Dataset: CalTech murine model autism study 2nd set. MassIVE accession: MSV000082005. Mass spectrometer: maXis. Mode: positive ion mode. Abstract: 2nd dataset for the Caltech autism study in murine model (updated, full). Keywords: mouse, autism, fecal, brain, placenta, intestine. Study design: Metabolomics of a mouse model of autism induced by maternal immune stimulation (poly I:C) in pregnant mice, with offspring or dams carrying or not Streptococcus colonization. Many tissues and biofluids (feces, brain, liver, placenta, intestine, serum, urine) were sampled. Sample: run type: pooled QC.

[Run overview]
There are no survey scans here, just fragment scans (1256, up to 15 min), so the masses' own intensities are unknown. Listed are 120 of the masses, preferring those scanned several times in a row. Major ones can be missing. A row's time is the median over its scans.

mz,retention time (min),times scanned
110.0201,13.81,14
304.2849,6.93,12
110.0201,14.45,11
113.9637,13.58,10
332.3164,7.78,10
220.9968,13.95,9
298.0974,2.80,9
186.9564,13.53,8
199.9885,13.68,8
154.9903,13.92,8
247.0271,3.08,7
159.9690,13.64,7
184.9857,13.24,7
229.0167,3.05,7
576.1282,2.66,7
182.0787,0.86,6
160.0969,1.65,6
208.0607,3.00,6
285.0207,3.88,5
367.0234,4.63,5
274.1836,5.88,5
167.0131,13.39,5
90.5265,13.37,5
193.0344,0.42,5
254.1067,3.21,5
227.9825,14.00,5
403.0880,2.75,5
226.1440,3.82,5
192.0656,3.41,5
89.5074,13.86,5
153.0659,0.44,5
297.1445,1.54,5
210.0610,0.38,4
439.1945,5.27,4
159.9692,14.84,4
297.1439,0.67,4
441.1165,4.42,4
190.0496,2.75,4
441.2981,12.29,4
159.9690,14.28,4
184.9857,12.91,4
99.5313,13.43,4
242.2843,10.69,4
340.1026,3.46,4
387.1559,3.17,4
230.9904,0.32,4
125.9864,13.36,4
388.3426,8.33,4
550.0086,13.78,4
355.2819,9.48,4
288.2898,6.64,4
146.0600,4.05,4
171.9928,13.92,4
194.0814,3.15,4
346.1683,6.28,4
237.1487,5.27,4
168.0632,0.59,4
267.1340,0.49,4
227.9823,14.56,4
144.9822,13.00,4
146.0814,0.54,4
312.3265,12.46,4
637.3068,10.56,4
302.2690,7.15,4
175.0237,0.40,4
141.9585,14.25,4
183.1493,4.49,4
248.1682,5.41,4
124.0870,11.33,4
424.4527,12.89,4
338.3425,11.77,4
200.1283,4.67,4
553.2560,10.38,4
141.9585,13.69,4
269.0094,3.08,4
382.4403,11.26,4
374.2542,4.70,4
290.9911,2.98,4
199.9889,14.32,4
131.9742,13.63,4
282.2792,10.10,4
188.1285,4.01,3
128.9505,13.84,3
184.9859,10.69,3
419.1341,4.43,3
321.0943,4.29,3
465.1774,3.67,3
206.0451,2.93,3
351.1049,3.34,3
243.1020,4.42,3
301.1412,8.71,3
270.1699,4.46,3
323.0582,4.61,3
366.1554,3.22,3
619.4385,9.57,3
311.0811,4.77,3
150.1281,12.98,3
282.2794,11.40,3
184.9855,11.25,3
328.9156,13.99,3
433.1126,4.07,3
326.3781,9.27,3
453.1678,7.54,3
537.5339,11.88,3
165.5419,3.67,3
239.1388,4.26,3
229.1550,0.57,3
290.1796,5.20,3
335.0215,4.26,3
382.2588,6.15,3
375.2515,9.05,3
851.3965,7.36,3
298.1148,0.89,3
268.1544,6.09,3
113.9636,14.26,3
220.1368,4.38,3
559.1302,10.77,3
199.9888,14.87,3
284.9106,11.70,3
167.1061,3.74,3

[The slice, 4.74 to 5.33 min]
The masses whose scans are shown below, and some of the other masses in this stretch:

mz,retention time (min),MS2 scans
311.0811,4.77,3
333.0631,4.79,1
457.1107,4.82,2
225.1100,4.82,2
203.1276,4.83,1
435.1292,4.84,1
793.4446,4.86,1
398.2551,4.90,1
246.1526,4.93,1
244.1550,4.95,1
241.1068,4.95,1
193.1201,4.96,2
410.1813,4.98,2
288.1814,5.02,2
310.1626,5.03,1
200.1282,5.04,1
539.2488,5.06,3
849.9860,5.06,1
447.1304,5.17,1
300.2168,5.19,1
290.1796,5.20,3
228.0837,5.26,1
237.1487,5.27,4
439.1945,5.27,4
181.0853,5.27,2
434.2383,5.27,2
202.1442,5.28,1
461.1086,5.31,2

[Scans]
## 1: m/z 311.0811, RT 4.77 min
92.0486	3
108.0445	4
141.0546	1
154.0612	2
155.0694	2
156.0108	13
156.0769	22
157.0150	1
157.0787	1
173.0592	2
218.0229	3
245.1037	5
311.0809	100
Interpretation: Putatively Sulfadimethoxine (C12H14N4O4S, [M+H]+): COc1cc(NS(=O)(=O)c2ccc(N)cc2)nc(OC)n1 The isomer Sulfadoxine (COc1ncnc(NS(=O)(=O)c2ccc(N)cc2)c1OC) fits about as well. Class: Benzenoids > Benzene and substituted derivatives.
Peak assignments: 92.0486 = C6H6N+ | 108.0445 = C6H6NO+ | 154.0612 = C6H8N3O2+ (loss of C6H7NO2S) | 156.0108 = C6H6NO2S+ (loss of C6H9N3O2) | 156.0769 = C6H10N3O2+ (loss of C6H5NO2S) | 218.0229 = C6H8N3O4S+ (loss of C6H7N) | 245.1037 = C12H13N4O2+ (loss of H2O2S) | 311.0809 = C12H15N4O4S+ precursor

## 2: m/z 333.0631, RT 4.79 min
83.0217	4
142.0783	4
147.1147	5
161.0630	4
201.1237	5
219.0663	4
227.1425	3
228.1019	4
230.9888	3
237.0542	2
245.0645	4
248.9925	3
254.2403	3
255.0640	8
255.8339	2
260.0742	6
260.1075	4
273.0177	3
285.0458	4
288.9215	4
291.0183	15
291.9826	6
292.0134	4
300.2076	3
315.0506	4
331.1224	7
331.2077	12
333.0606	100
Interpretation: Elutes with scan 1, and the two masses fit one molecule, C12H14N4O4S, as [M+H]+ there and [M+Na]+ here. That would make the ion C12H14N4NaO4S+.

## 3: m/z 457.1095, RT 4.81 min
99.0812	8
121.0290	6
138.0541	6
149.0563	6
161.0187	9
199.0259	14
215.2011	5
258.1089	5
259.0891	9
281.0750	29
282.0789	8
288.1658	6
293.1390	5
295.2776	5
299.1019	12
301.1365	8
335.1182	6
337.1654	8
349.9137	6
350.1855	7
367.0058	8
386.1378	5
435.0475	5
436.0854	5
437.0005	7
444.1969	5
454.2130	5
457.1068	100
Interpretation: Neutral losses: C6H8O6 to 281.0750.

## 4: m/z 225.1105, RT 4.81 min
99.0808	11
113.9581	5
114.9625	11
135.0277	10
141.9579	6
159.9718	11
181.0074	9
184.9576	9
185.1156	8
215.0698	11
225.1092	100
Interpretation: Ion formula C10H18NaO4+; adduct and structure open. This ion alone may not settle the call.

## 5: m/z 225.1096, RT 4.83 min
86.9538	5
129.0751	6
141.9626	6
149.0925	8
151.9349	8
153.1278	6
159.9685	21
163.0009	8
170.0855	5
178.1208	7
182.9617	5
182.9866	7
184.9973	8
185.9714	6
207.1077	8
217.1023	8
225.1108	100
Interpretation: Ion formula C10H18NaO4+; adduct and structure open. This ion alone may not settle the call.

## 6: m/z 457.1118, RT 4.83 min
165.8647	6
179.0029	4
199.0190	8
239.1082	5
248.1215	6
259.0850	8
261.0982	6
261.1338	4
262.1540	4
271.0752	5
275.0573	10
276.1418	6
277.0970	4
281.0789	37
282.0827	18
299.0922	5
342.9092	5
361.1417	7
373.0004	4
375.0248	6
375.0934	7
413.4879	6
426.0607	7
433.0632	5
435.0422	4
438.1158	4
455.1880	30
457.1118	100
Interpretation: Best ion formula, uncertain: C21H22NaO10+.

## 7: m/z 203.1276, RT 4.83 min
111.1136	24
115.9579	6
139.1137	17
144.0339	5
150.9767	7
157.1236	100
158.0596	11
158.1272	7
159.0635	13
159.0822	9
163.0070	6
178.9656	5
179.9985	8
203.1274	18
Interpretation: Likely formula C10H18O4 ([M+H]+, ion C10H19O4+). (p = 0.90).
Peak assignments: 157.1236 = C9H17O2+ (loss of CH2O2) | 203.1274 = C10H19O4+ precursor

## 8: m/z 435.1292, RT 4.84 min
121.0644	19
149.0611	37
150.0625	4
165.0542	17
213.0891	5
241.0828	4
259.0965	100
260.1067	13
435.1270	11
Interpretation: Likely formula C21H22O10 ([M+H]+, ion C21H23O10+). (p = 0.95). Likely class: Stilbenes.
Possible structures for C21H22O10 [M+H]+ (probability): CC(C(=O)c1ccc(OC2OC(C(=O)O)C(O)C(O)C2O)cc1O)c1ccc(O)cc1 (21%) | O=C(CCc1ccccc1O)c1cc(OC2OC(C(=O)O)C(O)C(O)C2O)ccc1O (6%) | O=C(CCc1ccccc1O)c1cc(O)ccc1OC1OC(C(=O)O)C(O)C(O)C1O (4%) | other (69%)
Peak assignments: 121.0644 = C8H9O+ | 149.0611 = C9H9O2+ | 165.0542 = C9H9O3+ | 259.0965 = C15H15O4+ (loss of C6H8O6) | 260.1067 = C15H16O4+•

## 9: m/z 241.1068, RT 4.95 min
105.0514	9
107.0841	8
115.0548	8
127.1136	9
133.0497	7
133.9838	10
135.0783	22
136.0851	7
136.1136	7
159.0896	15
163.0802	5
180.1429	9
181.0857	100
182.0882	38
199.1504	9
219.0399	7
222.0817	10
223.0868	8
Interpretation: Best ion formula, uncertain: C12H17O5+. (p = 0.79).
Possible structures for C12H16O5 [M+H]+ (probability): CMPF, CCCc1oc(CCC(=O)O)c(C(=O)O)c1C (23%) | CC(=O)OCC12CCC(O1)C1(C)C(=O)OCC21 (8%) | CC(=O)OCC12CCC(O1)C1COC(=O)C12C (3%) | other (66%)
Peak assignments: 115.0548 = C9H7+ | 133.0497 = C5H9O4+ (loss of C7H8O) | 181.0857 = C10H13O3+ (loss of C2H4O2)

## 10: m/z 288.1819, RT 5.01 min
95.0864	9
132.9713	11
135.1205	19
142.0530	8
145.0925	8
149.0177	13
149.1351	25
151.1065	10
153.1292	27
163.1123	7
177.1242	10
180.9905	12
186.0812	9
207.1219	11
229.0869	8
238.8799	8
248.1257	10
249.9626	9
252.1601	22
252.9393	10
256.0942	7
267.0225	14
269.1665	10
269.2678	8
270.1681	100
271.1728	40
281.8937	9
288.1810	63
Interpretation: Best ion formula, uncertain: C14H26NO5+.

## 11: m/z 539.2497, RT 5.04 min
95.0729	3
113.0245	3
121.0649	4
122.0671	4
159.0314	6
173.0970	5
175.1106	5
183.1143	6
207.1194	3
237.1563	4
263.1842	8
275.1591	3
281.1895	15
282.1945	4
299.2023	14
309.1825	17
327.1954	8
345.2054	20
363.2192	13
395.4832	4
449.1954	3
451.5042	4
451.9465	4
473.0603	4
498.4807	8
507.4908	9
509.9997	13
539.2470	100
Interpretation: Likely formula C27H38O11 ([M+H]+, ion C27H39O11+).

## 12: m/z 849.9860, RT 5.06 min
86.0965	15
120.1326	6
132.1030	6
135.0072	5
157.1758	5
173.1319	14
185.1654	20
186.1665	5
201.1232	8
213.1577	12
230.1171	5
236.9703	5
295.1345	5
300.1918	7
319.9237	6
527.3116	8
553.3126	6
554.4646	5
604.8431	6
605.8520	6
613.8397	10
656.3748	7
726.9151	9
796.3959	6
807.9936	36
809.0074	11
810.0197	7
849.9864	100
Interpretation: Unassigned.

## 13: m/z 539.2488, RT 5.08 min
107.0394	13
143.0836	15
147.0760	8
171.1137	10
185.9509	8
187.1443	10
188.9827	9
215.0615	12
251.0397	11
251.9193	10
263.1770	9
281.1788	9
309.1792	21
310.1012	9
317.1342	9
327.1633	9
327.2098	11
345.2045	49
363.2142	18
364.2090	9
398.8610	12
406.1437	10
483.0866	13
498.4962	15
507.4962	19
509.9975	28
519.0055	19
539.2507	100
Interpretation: Best ion formula, uncertain: C27H39O11+. A better scan would help confirm this.

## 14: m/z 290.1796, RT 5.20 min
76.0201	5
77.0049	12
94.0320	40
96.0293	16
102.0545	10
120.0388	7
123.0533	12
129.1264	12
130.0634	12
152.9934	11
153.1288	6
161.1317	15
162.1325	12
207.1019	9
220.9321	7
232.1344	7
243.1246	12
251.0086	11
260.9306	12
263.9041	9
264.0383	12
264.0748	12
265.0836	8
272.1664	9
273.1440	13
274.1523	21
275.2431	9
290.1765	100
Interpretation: Unknown.

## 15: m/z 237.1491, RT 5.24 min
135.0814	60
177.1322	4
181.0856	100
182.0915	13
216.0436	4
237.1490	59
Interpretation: Best ion formula, uncertain: C14H21O3+. A better scan would help confirm this. (p = 0.79).
Peak assignments: 135.0814 = C9H11O+ (loss of C5H10O2) | 181.0856 = C10H13O3+ (loss of C4H8) | 237.1490 = C14H21O3+ precursor

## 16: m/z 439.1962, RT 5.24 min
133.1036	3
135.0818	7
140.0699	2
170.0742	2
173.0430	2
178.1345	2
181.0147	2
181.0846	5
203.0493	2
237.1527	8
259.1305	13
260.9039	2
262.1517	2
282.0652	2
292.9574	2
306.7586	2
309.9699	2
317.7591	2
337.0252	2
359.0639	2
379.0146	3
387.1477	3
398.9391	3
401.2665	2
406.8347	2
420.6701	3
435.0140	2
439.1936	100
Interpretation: Best ion formula, uncertain: C20H32NaO9+. A better scan would help confirm this.

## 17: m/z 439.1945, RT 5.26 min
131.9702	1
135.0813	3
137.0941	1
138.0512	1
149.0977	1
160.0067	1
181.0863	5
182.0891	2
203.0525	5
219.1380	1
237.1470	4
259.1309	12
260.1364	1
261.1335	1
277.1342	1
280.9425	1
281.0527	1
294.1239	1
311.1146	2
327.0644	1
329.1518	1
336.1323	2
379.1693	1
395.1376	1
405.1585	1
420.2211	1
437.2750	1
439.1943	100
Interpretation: Best ion formula, uncertain: C20H32NaO9+. (p = 0.68).
Peak assignments: 135.0813 = C9H11O+ | 137.0941 = C7H14NaO+ | 181.0863 = C10H13O3+ | 203.0525 = C6H12NaO6+ | 219.1380 = C14H19O2+ | 237.1470 = C12H22NaO3+ | 259.1309 = C14H20NaO3+ (loss of C6H12O6) | 311.1146 = C15H19O7+ | 439.1943 = C20H32NaO9+ precursor

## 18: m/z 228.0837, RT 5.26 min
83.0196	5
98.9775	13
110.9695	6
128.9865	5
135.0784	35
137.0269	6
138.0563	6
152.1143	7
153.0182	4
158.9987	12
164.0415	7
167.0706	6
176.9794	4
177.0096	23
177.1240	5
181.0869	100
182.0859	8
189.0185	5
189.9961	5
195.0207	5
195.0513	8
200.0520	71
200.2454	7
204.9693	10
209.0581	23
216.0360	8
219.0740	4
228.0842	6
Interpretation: Neutral losses: C2H4 to 200.0520.

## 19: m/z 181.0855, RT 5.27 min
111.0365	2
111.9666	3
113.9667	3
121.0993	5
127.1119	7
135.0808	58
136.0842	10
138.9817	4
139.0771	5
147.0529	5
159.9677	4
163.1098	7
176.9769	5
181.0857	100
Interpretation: Likely formula C10H12O3 ([M+H]+, ion C10H13O3+). A better scan would help confirm this. (p = 0.77).
Peak assignments: 135.0808 = C9H11O+ (loss of CH2O2) | 181.0857 = C10H13O3+ precursor

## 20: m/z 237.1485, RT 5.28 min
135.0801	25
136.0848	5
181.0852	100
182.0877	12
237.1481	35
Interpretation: Ion formula C14H21O3+; adduct and structure open. (p = 1.00).
Peak assignments: 135.0801 = C9H11O+ (loss of C5H10O2) | 181.0852 = C10H13O3+ (loss of C4H8) | 237.1481 = C14H21O3+ precursor

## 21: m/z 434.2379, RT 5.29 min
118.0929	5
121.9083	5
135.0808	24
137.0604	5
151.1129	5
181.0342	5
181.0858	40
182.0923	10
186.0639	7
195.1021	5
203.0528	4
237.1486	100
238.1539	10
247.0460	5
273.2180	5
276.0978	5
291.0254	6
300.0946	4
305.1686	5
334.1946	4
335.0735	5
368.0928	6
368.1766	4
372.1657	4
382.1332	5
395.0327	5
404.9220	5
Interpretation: Best ion formula, uncertain: C20H36NO9+. A better scan would help confirm this. (p = 0.72).
Peak assignments: 135.0808 = C9H11O+ | 137.0604 = C8H9O2+ | 151.1129 = C10H15O+ | 181.0342 = C5H9O7+ | 181.0858 = C10H13O3+ | 195.1021 = C11H15O3+ | 237.1486 = C14H21O3+ (loss of C6H15NO6) | 247.0460 = C9H11O8+ (loss of C11H25NO) | 372.1657 = C17H26NO8+

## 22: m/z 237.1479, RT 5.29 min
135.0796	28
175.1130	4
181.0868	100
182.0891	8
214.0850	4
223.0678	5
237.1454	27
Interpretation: Best ion formula, uncertain: C14H21O3+. A better scan would help confirm this. (p = 0.72).
Peak assignments: 135.0796 = C9H11O+ (loss of C5H10O2) | 175.1130 = C12H15O+ (loss of C2H6O2) | 181.0868 = C10H13O3+ (loss of C4H8)

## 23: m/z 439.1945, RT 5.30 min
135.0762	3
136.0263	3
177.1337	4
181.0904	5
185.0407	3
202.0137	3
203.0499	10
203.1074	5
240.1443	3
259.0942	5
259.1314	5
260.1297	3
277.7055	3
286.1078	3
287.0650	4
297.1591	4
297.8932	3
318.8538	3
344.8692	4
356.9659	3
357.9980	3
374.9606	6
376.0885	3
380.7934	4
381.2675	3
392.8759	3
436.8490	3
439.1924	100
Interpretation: Best ion formula, uncertain: C20H32NaO9+. A better scan would help confirm this.

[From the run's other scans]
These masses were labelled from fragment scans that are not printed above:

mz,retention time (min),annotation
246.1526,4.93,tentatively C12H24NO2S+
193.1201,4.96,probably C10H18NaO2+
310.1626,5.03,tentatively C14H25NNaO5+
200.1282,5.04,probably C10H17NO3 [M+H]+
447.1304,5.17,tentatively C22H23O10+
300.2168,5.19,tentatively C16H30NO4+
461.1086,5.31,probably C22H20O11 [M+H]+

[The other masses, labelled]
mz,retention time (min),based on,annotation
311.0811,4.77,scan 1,"putatively Sulfadimethoxine or an isomer, C12H14N4O4S [M+H]+, often an added standard"
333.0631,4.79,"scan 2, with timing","probably [M+Na]+ of the molecule that gives 311.0811 (putatively Sulfadimethoxine or an isomer), often an added standard"
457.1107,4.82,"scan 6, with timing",probably [M+Na]+ of the molecule that gives 435.1292 (C21H22O10)
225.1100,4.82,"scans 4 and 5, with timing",probably [M+Na]+ of the molecule that gives 203.1276 (C10H18O4)
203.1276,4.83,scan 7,probably C10H18O4 [M+H]+
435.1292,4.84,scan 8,probably C21H22O10 [M+H]+
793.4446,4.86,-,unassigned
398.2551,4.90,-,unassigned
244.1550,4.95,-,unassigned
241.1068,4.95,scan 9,tentatively C12H17O5+
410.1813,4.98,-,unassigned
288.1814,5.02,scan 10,tentatively C14H26NO5+
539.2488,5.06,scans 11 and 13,probably C27H38O11 [M+H]+
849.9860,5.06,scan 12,unassigned
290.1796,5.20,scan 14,unassigned
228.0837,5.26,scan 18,unassigned
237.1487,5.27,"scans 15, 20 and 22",tentatively C14H21O3+
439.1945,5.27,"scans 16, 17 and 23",tentatively C20H32NaO9+
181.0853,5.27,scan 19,probably C10H12O3 [M+H]+
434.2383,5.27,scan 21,tentatively C20H36NO9+
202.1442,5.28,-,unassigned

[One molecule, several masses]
- At 4.77 min, 2 masses probably come from one molecule, putatively Sulfadimethoxine or an isomer (C12H14N4O4S), often an added standard: 311.0811 [M+H]+ and 333.0631 [M+Na]+.
- At 4.83 min, 2 masses probably come from one molecule, C10H18O4: 203.1276 [M+H]+ and 225.1100 [M+Na]+.
- At 4.84 min, 2 masses probably come from one molecule, C21H22O10: 435.1292 [M+H]+ and 457.1107 [M+Na]+.